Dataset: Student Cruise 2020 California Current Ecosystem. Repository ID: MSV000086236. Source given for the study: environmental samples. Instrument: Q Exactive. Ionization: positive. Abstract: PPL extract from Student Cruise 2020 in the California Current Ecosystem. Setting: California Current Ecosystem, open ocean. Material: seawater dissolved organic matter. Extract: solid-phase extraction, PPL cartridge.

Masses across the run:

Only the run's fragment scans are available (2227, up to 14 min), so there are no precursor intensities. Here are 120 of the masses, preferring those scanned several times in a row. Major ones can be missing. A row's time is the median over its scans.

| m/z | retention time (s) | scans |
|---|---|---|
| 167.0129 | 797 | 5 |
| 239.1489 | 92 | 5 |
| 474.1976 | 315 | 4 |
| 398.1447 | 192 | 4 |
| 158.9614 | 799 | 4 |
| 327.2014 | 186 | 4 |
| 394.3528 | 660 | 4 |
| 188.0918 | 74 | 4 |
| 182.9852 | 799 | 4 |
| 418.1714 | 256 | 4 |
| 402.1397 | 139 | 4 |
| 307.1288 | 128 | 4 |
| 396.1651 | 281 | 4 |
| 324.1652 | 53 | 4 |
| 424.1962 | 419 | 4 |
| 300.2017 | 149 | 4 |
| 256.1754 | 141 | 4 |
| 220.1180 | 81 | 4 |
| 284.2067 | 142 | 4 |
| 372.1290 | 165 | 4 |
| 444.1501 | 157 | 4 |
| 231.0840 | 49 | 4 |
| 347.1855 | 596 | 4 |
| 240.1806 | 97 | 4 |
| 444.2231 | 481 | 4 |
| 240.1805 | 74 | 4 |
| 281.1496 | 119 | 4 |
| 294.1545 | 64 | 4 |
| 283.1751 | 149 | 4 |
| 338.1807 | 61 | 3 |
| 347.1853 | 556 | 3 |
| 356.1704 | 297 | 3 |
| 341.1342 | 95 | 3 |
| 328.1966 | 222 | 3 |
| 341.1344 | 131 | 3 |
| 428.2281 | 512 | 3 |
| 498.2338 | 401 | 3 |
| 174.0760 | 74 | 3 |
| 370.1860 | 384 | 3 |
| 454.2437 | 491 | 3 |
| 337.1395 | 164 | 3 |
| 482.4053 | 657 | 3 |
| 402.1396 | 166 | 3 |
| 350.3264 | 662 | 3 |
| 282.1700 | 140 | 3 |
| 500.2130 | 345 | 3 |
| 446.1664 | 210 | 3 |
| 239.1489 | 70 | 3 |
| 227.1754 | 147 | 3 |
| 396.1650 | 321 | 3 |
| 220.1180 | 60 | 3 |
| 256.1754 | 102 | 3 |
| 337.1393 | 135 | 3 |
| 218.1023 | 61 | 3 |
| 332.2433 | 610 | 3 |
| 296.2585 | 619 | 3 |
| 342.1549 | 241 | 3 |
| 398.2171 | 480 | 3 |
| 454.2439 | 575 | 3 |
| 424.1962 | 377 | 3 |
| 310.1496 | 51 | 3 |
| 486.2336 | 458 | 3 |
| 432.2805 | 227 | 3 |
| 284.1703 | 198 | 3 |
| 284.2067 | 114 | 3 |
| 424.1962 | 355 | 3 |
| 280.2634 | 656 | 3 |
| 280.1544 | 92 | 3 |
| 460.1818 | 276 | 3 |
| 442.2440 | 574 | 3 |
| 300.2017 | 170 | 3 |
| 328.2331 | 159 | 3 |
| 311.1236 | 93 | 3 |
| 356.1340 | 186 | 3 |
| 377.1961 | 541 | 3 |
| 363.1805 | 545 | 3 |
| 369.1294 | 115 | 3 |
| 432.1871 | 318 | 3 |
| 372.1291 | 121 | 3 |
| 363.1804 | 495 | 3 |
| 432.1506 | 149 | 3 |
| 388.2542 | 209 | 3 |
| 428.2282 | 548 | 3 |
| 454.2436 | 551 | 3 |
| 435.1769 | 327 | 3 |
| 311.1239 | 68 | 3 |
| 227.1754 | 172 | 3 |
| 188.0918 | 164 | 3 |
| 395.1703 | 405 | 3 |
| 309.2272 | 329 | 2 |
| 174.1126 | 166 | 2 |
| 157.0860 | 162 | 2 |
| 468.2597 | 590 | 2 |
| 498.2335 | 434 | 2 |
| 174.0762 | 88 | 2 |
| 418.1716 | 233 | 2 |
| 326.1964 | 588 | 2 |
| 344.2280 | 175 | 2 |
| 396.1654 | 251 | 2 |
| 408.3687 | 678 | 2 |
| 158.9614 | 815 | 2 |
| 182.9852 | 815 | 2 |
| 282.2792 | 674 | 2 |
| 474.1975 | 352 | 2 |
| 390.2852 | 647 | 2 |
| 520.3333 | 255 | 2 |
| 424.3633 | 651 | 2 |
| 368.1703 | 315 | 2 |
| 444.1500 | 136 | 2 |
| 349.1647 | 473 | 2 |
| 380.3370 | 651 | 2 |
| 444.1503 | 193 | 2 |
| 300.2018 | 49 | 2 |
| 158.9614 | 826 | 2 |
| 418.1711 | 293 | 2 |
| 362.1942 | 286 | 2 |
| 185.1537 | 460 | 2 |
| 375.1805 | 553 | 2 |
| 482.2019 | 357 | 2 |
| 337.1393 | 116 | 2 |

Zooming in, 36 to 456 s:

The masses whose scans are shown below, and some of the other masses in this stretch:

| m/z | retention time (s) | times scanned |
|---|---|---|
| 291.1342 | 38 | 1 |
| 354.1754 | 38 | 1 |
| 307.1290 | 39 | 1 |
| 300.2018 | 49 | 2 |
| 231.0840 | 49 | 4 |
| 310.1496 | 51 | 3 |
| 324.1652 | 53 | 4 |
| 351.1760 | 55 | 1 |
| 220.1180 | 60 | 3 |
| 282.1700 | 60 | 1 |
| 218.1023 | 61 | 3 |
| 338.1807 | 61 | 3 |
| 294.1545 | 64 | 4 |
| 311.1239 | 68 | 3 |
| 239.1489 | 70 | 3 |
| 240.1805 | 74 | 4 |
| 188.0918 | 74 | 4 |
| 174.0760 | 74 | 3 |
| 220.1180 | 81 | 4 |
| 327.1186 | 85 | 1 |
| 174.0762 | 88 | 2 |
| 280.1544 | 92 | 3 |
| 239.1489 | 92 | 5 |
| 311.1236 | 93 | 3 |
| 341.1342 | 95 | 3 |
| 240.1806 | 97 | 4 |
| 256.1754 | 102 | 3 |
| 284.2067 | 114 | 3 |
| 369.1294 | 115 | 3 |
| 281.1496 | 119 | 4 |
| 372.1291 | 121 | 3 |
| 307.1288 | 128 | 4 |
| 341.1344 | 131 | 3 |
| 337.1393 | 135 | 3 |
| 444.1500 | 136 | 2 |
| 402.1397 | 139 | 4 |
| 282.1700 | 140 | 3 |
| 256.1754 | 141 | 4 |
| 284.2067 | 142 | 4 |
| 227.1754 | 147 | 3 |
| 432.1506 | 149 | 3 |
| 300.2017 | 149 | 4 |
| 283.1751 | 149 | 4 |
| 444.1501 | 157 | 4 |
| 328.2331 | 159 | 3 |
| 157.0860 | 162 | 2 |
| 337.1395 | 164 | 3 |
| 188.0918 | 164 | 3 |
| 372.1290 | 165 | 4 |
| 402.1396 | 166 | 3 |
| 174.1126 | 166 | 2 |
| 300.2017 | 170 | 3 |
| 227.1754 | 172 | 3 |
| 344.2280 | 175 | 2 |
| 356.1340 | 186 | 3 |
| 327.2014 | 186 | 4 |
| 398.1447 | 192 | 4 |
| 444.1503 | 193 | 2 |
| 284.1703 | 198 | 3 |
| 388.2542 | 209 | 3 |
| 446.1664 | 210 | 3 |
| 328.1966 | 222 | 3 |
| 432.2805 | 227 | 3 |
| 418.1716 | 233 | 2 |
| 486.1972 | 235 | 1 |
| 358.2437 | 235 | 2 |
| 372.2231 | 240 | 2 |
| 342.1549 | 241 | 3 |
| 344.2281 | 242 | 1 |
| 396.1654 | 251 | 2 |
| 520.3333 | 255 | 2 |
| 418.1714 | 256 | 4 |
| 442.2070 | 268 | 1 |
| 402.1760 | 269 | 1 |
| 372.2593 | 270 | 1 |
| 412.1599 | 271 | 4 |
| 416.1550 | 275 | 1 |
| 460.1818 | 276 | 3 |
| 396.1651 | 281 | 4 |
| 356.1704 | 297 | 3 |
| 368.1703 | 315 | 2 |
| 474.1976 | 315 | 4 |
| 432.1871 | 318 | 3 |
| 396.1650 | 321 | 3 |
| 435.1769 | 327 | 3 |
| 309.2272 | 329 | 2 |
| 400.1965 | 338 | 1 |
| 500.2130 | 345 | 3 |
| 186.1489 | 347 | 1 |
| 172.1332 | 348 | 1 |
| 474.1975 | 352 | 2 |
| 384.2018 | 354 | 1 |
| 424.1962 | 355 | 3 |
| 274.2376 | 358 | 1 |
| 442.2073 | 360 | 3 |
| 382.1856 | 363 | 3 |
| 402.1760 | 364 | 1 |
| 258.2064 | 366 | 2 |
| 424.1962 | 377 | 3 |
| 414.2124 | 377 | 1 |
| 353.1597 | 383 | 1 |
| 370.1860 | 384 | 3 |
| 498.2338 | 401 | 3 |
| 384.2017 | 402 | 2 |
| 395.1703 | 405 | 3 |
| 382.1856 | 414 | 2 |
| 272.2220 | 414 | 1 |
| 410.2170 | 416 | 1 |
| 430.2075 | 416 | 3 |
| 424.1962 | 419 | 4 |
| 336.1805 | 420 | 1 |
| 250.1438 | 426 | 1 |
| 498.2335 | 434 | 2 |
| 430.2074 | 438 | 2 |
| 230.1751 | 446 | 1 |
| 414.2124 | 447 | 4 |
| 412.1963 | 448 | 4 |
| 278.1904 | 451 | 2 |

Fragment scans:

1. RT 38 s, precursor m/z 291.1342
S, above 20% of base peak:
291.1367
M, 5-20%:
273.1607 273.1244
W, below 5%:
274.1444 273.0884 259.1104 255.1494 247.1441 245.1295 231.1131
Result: Mass differences fit H2O to 273.1244, CO2 to 247.1441, CH2O2 to 245.1295, C2H4O2 to 231.1131. Assigned product ions: 273.1244 C15H17N2O3+, 245.1295 C14H17N2O2+, 231.1131 C13H15N2O2+. The ion is C15H19N2O4+.

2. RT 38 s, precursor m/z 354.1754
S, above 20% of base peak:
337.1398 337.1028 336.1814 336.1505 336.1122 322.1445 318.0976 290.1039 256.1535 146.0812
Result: Not annotated.

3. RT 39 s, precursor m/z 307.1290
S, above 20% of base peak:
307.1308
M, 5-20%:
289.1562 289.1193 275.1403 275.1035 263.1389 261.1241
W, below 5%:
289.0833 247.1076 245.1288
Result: Mass differences fit H2O to 289.1193, CH4O to 275.1035, CH2O2 to 261.1241, C2H4O2 to 247.1076. Best ion formula, uncertain: C15H19N2O5+.

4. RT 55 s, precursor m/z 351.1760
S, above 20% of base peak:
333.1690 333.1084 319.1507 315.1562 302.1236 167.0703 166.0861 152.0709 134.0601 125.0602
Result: Mass differences fit CH4O to 319.1507, 2 H2O to 315.1562. Best ion formula, uncertain: C14H27N2O8+. Another ion of the same compound would help confirm this.

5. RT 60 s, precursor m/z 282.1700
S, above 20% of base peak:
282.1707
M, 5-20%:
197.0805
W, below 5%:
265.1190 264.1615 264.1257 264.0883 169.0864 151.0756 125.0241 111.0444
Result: Mass differences fit H2O to 264.1615. Fragments: 169.0864 C9H13O3+, 151.0756 C9H11O2+, 125.0241 C6H5O3+. Best ion formula, uncertain: C15H24NO4+.

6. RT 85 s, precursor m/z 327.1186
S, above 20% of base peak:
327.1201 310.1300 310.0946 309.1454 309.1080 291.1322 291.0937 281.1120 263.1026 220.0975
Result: Mass differences fit H2O to 309.1080, CH2O2 + H2O to 263.1026. The ion is C14H19N2O7+.

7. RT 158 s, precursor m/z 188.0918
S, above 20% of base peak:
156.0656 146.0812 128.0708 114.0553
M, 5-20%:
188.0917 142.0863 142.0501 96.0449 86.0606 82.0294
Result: Mass differences fit CH4O to 156.0656, C2H2O to 146.0812, CH2O2 to 142.0863, C2H4O2 to 128.0708. Fragments: 156.0656 C7H10NO3+, 146.0812 C6H12NO3+, 128.0708 C6H10NO2+, 114.0553 C5H8NO2+, 96.0449 C5H6NO+, 86.0606 C4H8NO+. Likely formula C8H13NO4 ([M+H]+, ion C8H14NO4+).
Ranked candidates for C8H13NO4 [M+H]+:
0.09 methyl (2S,4R)-1-acetyl-4-hydroxypyrrolidine-2-carboxylate, COC(=O)C1CC(O)CN1C(C)=O
0.06 methyl (Z)-2-acetamido-4-methoxybut-2-enoate, COCC=C(NC(C)=O)C(=O)OC
0.85 other

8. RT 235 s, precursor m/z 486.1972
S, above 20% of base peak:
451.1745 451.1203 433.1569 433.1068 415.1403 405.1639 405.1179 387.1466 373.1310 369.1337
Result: Fragment formulas: 415.1403 C22H23O8+, 387.1466 C21H23O7+, 369.1337 C21H21O6+. Best ion formula, uncertain: C22H32NO11+.

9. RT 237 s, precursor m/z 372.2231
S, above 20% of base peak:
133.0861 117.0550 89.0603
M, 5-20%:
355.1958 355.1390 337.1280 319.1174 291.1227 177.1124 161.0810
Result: Peaks explained: 133.0861 C6H13O3+, 117.0550 C5H9O3+, 89.0603 C4H9O2+. [M+NH4]+ of C15H30O9; a weak lead is COC(=O)COCCOCCOCCOCCOCCOCCO or something close to it.
Ranked candidates for C15H30O9 [M+NH4]+:
0.17 COC(=O)COCCOCCOCCOCCOCCOCCO
0.04 O=C(O)CCOCCOCCOCCOCCOCCOCCO
0.79 other

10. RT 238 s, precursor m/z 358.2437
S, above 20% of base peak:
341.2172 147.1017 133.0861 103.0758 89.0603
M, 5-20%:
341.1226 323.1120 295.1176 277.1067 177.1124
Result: [M+NH4]+ of C15H32O8; a weak lead is COCCOCCOCCOCCOCCOCCOCCO or something close to it. Class: Organooxygen compounds.
Ranked candidates for C15H32O8 [M+NH4]+:
0.40 COCCOCCOCCOCCOCCOCCOCCO
0.60 other

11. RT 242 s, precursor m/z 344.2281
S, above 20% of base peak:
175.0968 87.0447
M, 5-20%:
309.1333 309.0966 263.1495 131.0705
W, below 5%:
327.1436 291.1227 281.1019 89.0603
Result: Assigned ions: 175.0968 C8H15O4+, 131.0705 C6H11O3+, 87.0447 C4H7O2+. Tentatively heptaethylene glycol, OCCOCCOCCOCCOCCOCCOCCO (C14H30O8, [M+NH4]+).
Ranked candidates for C14H30O8 [M+NH4]+:
0.69 heptaethylene glycol, OCCOCCOCCOCCOCCOCCOCCO
0.31 other

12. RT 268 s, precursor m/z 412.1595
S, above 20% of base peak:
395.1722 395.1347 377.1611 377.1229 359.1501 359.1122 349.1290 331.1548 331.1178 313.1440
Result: Mass differences fit NH3 to 395.1347, H2O + NH3 to 377.1229. Fragments: 395.1347 C19H23O9+, 349.1290 C18H21O7+. Likely formula C19H22O9 ([M+NH4]+, ion C19H26NO9+).

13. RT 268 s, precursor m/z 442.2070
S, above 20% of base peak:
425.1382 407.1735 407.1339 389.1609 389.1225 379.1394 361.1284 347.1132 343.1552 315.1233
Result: Fragment formulas: 389.1609 C21H25O7+, 379.1394 C19H23O8+, 347.1132 C18H19O7+, 343.1552 C20H23O5+, 315.1233 C18H19O5+. Likely formula C21H28O9 ([M+NH4]+, ion C21H32NO9+).

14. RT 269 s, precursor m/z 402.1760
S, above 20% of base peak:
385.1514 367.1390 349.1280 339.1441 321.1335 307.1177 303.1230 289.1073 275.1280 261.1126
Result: Mass differences fit NH3 to 385.1514. Assigned ions: 385.1514 C18H25O9+, 303.1230 C17H19O5+, 289.1073 C16H17O5+, 261.1126 C15H17O4+. Likely formula C18H24O9 ([M+NH4]+, ion C18H28NO9+).

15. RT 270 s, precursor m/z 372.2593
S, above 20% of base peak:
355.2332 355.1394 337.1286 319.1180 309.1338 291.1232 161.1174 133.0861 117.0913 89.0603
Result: Mass differences fit NH3 to 355.2332. Peaks explained: 117.0913 C6H13O2+, 89.0603 C4H9O2+. Likely formula C16H34O8 ([M+NH4]+, ion C16H38NO8+). Much of the strong signal is not assigned to this ion.

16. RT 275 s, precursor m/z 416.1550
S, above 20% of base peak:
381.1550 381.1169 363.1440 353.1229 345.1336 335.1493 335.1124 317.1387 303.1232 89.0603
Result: Peaks explained: 303.1232 C17H19O5+, 89.0603 C4H9O2+. Likely formula C18H22O10 ([M+NH4]+, ion C18H26NO10+).

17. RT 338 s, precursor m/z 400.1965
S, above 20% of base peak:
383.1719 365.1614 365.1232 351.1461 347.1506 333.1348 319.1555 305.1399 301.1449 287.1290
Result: Likely formula C19H26O8 ([M+NH4]+, ion C19H30NO8+).

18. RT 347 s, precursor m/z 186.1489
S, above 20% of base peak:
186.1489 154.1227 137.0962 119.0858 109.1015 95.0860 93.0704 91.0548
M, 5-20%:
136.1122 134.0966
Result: Peaks explained: 137.0962 C9H13O+, 109.1015 C8H13+, 95.0860 C7H11+. The ion is C10H20NO2+.

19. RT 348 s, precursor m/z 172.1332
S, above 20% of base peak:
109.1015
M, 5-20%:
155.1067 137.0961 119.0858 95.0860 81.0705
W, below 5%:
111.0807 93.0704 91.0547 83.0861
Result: Fragments: 155.1067 C9H15O2+, 137.0961 C9H13O+, 119.0858 C9H11+, 109.1015 C8H13+, 95.0860 C7H11+, 81.0705 C6H9+. Likely formula C9H14O2 ([M+NH4]+, ion C9H18NO2+).

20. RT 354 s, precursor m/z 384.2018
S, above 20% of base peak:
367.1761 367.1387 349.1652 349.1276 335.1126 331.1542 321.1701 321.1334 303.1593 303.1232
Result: Fragments: 367.1761 C19H27O7+, 349.1652 C19H25O6+, 321.1701 C18H25O5+, 303.1232 C17H19O5+. Likely formula C19H26O7 ([M+NH4]+, ion C19H30NO7+).

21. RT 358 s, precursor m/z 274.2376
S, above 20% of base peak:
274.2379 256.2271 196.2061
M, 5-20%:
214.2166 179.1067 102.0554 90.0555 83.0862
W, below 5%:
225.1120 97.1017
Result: Mass differences fit H2O to 256.2271. Fragments: 214.2166 C13H28NO+, 196.2061 C13H26N+, 90.0555 C3H8NO2+. Likely formula C15H31NO3 ([M+H]+, ion C15H32NO3+).

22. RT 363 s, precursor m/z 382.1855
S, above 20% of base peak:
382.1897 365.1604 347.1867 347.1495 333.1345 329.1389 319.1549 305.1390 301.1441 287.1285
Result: Fragments: 365.1604 C19H25O7+, 347.1495 C19H23O6+. Likely formula C19H24O7 ([M+NH4]+, ion C19H28NO7+).

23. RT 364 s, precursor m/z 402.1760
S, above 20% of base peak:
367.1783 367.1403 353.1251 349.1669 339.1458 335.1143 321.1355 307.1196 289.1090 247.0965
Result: Assigned product ions: 367.1403 C18H23O8+, 353.1251 C17H21O8+, 335.1143 C17H19O7+, 307.1196 C16H19O6+. Likely formula C18H24O9 ([M+NH4]+, ion C18H28NO9+).

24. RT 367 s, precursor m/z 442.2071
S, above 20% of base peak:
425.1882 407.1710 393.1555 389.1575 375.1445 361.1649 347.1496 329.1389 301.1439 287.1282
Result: Fragment formulas: 407.1710 C21H27O8+, 375.1445 C20H23O7+, 347.1496 C19H23O6+. Likely formula C21H28O9 ([M+NH4]+, ion C21H32NO9+).

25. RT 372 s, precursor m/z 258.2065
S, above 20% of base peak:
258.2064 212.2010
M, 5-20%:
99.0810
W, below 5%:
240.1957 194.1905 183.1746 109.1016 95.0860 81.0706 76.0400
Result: Assigned ions: 212.2010 C13H26NO+, 99.0810 C6H11O+. Likely formula C14H27NO3 ([M+H]+, ion C14H28NO3+). Class: Carboxylic acids and derivatives.

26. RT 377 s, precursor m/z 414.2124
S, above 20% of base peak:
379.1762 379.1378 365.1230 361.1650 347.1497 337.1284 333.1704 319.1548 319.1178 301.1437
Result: Fragments: 379.1762 C20H27O7+, 361.1650 C20H25O6+, 347.1497 C19H23O6+, 333.1704 C19H25O5+. Likely formula C20H28O8 ([M+NH4]+, ion C20H32NO8+).

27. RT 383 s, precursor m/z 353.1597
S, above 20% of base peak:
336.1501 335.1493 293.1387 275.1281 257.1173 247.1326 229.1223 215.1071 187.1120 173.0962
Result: Fragments: 293.1387 C16H21O5+, 275.1281 C16H19O4+, 229.1223 C15H17O2+, 215.1071 C14H15O2+, 187.1120 C13H15O+, 173.0962 C12H13O+. The ion is C18H25O7+.

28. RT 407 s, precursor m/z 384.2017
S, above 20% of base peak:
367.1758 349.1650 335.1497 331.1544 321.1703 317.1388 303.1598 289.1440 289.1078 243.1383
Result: Likely formula C19H26O7 ([M+NH4]+, ion C19H30NO7+).

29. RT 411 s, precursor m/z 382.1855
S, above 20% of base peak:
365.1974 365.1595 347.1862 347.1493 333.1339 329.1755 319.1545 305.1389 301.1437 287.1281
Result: Fragments: 347.1493 C19H23O6+, 333.1339 C18H21O6+, 319.1545 C18H23O5+, 287.1281 C17H19O4+. The ion is C19H28NO7+.

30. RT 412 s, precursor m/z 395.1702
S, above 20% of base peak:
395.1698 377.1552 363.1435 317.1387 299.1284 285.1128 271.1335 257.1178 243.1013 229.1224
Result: Peaks explained: 317.1387 C18H21O5+, 299.1284 C18H19O4+, 271.1335 C17H19O3+, 257.1178 C16H17O3+. Likely formula C20H26O8 ([M+H]+, ion C20H27O8+).

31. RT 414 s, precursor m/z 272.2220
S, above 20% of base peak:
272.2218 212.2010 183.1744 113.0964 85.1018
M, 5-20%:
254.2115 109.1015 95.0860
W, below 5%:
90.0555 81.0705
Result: Assigned ions: 212.2010 C13H26NO+, 183.1744 C12H23O+. Likely formula C15H29NO3 ([M+H]+, ion C15H30NO3+).
Ranked candidates for C15H29NO3 [M+H]+:
0.10 CCCCCCC(=O)CCCCCNCCC(=O)O (in silico)
0.90 other

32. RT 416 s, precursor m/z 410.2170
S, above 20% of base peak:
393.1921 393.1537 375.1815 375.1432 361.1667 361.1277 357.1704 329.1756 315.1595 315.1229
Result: Assigned product ions: 393.1921 C21H29O7+, 375.1815 C21H27O6+, 361.1667 C20H25O6+, 357.1704 C21H25O5+, 329.1756 C20H25O4+, 315.1595 C19H23O4+. Likely formula C21H28O7 ([M+NH4]+, ion C21H32NO7+).

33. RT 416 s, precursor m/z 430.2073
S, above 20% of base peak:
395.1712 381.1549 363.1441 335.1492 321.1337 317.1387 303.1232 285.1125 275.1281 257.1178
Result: Peaks explained: 381.1549 C19H25O8+, 335.1492 C18H23O6+, 317.1387 C18H21O5+, 303.1232 C17H19O5+. Likely formula C20H28O9 ([M+NH4]+, ion C20H32NO9+).

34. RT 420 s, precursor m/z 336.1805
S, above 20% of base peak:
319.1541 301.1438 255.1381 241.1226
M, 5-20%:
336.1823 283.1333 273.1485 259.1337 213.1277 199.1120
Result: Peaks explained: 301.1438 C18H21O4+, 283.1333 C18H19O3+, 259.1337 C16H19O3+, 255.1381 C17H19O2+, 241.1226 C16H17O2+, 199.1120 C14H15O+. Likely formula C18H22O5 ([M+NH4]+, ion C18H26NO5+).

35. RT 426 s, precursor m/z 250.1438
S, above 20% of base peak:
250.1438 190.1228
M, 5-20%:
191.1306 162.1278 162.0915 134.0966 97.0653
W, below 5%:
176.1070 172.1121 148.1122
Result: Fragment formulas: 190.1228 C12H16NO+, 162.0915 C10H12NO+, 97.0653 C6H9O+. The ion is C14H20NO3+.

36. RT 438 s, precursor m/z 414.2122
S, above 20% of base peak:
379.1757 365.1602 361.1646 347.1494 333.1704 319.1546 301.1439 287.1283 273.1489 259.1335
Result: Likely formula C20H28O8 ([M+NH4]+, ion C20H32NO8+).

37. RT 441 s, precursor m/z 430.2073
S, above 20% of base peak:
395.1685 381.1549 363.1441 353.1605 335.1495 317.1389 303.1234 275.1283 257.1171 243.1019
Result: Fragment formulas: 381.1549 C19H25O8+, 353.1605 C18H25O7+, 335.1495 C18H23O6+, 317.1389 C18H21O5+, 303.1234 C17H19O5+. Likely formula C20H28O9 ([M+NH4]+, ion C20H32NO9+).

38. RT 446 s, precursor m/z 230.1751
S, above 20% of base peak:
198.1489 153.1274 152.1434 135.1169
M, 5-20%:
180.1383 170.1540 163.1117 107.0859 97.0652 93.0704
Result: Fragment formulas: 198.1489 C11H20NO2+, 180.1383 C11H18NO+, 153.1274 C10H17O+, 152.1434 C10H18N+, 135.1169 C10H15+, 107.0859 C8H11+. Likely formula C12H23NO3 ([M+H]+, ion C12H24NO3+).

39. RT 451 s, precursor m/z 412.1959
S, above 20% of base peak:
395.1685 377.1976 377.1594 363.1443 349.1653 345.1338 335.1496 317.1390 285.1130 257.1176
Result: Assigned product ions: 363.1443 C19H23O7+, 349.1653 C19H25O6+, 345.1338 C19H21O6+, 335.1496 C18H23O6+, 317.1390 C18H21O5+, 285.1130 C17H17O4+. Likely formula C20H26O8 ([M+NH4]+, ion C20H30NO8+).

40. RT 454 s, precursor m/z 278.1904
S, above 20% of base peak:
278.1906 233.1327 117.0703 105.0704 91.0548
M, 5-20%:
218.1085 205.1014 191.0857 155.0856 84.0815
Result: Assigned product ions: 233.1327 C18H17+, 117.0703 C9H9+, 105.0704 C8H9+, 91.0548 C7H7+. The ion is C20H24N+. Class: Dibenzocycloheptenes.

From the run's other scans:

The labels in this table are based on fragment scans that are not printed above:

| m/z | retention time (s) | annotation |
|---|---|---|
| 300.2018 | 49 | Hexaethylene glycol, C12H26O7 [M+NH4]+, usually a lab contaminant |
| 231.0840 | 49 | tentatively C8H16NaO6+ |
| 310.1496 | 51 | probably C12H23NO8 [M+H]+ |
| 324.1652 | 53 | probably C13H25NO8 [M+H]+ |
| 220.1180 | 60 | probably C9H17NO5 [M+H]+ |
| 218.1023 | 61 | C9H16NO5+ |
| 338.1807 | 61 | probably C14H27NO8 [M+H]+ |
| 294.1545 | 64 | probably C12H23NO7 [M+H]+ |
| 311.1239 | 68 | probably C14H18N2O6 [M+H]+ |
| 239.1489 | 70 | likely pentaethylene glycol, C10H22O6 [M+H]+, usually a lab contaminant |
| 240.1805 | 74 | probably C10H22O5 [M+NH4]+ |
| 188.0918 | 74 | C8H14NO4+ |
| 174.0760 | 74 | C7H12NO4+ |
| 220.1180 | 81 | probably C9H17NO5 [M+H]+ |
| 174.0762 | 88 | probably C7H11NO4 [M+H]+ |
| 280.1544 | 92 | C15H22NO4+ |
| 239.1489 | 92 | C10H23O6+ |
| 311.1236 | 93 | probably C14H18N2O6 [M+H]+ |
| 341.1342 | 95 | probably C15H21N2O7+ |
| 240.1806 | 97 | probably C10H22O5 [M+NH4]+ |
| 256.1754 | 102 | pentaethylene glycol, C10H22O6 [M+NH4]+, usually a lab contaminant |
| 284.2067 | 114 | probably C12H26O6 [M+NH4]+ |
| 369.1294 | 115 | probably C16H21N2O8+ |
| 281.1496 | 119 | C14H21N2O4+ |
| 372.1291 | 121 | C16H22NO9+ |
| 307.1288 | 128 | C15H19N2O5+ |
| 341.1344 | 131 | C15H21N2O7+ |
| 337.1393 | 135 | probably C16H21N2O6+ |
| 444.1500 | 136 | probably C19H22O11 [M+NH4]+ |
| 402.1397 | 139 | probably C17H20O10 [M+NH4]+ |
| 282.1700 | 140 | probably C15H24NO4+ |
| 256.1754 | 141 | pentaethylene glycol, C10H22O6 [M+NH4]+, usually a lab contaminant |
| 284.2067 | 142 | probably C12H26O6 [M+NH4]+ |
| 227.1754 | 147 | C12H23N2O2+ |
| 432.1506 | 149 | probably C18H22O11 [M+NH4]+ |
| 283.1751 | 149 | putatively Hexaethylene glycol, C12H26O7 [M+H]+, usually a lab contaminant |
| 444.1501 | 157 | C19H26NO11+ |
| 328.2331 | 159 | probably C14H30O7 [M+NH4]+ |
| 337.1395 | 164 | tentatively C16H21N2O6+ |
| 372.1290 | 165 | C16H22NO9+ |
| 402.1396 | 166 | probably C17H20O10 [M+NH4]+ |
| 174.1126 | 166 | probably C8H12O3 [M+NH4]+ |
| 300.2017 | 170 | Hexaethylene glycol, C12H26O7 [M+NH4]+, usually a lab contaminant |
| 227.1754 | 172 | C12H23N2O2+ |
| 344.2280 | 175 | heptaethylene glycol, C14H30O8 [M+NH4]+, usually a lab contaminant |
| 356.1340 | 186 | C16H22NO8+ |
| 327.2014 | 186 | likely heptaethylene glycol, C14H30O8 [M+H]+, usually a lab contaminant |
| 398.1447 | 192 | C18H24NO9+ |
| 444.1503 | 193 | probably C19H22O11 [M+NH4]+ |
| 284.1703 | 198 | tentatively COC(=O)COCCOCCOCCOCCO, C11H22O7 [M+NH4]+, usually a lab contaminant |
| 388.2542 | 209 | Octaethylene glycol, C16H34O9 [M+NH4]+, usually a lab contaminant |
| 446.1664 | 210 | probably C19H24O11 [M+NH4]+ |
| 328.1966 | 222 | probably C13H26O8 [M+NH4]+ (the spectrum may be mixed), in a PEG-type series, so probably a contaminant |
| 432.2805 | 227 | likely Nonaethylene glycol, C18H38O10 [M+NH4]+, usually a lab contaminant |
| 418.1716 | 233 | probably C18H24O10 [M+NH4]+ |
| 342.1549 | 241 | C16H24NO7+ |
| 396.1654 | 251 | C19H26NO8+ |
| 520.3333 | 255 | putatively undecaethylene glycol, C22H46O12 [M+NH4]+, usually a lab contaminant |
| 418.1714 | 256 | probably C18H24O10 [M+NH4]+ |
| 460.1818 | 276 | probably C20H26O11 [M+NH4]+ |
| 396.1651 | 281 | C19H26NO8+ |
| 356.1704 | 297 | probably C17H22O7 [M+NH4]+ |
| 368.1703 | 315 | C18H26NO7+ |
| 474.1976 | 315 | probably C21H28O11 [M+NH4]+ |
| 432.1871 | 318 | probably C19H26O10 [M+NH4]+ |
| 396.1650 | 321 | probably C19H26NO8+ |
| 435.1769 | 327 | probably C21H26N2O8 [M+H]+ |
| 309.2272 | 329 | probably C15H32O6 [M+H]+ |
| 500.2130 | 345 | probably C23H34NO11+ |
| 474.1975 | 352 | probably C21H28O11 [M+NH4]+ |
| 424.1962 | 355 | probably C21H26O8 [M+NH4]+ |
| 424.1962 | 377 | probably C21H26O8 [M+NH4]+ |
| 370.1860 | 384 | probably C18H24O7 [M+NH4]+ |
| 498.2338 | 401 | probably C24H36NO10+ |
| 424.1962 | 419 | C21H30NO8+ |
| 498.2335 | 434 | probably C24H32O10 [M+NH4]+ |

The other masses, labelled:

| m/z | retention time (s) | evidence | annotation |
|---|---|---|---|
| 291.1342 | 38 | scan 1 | probably C15H19N2O4+ |
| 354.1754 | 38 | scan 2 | not assigned |
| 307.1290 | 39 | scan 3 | tentatively C15H19N2O5+ |
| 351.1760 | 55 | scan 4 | tentatively C14H27N2O8+ |
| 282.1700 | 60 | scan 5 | tentatively C15H24NO4+ |
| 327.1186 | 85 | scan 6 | probably C14H19N2O7+ |
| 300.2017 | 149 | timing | probably [M+NH4]+ of the molecule that gives 283.1751 (putatively Hexaethylene glycol), usually a lab contaminant |
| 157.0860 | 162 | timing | probably [M+H]+ of the molecule that gives 174.1126 (C8H12O3) |
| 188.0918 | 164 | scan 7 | probably C8H13NO4 [M+H]+ |
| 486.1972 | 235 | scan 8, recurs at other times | tentatively C22H32NO11+ (perhaps background, or a peak's tail) |
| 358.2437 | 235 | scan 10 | tentatively COCCOCCOCCOCCOCCOCCOCCO or an isomer, C15H32O8 [M+NH4]+, usually a lab contaminant |
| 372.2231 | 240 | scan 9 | tentatively COC(=O)COCCOCCOCCOCCOCCOCCO or an isomer, C15H30O9 [M+NH4]+, usually a lab contaminant |
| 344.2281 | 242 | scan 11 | tentatively heptaethylene glycol, C14H30O8 [M+NH4]+, usually a lab contaminant |
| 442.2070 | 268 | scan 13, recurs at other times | probably C21H28O9 [M+NH4]+ (perhaps background, or a peak's tail) |
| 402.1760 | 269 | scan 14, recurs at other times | probably C18H24O9 [M+NH4]+ (perhaps background, or a peak's tail) |
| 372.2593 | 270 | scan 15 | probably C16H34O8 [M+NH4]+ (the spectrum may be mixed) |
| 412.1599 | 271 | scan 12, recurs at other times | probably C19H22O9 [M+NH4]+ (perhaps background, or a peak's tail) |
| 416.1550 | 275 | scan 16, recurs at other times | probably C18H22O10 [M+NH4]+ (perhaps background, or a peak's tail) |
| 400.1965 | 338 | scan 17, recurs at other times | probably C19H26O8 [M+NH4]+ (perhaps background, or a peak's tail) |
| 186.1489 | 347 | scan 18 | C10H20NO2+ |
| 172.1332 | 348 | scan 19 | probably C9H14O2 [M+NH4]+ |
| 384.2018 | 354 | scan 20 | probably C19H26O7 [M+NH4]+ |
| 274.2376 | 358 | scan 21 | probably C15H31NO3 [M+H]+ |
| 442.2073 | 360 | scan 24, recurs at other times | probably C21H28O9 [M+NH4]+ (perhaps background, or a peak's tail) |
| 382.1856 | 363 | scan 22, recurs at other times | probably C19H24O7 [M+NH4]+ (perhaps background, or a peak's tail) |
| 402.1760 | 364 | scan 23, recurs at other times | probably C18H24O9 [M+NH4]+ (perhaps background, or a peak's tail) |
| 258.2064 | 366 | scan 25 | probably C14H27NO3 [M+H]+ |
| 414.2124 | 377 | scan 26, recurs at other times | probably C20H28O8 [M+NH4]+ (perhaps background, or a peak's tail) |
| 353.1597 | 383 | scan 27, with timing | probably [M+H]+ of the molecule that gives 370.1860 (C18H24O7) |
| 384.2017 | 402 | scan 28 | probably C19H26O7 [M+NH4]+ |
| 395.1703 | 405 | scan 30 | probably C20H26O8 [M+H]+ |
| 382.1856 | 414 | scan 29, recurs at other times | C19H28NO7+ (perhaps background, or a peak's tail) |
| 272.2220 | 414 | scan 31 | probably C15H29NO3 [M+H]+ |
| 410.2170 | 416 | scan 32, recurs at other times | probably C21H28O7 [M+NH4]+ (perhaps background, or a peak's tail) |
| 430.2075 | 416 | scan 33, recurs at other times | probably C20H28O9 [M+NH4]+ (perhaps background, or a peak's tail) |
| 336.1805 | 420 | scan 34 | probably C18H22O5 [M+NH4]+ |
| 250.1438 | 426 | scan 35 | C14H20NO3+ |
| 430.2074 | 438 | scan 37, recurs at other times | probably C20H28O9 [M+NH4]+ (perhaps background, or a peak's tail) |
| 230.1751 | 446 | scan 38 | probably C12H23NO3 [M+H]+ |
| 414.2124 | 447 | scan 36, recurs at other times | probably C20H28O8 [M+NH4]+ (perhaps background, or a peak's tail) |
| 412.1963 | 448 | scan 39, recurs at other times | probably C20H26O8 [M+NH4]+ (perhaps background, or a peak's tail) |
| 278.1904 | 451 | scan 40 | C20H24N+ |

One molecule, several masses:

- At 149 s, 2 masses probably come from one molecule, putatively Hexaethylene glycol (C12H26O7), usually a lab contaminant: 283.1751 [M+H]+ and 300.2017 [M+NH4]+.
- At 166 s, 2 masses probably come from one molecule, C8H12O3: 174.1126 [M+NH4]+ and 157.0860 [M+H]+.
- At 384 s, 2 masses probably come from one molecule, C18H24O7: 370.1860 [M+NH4]+ and 353.1597 [M+H]+.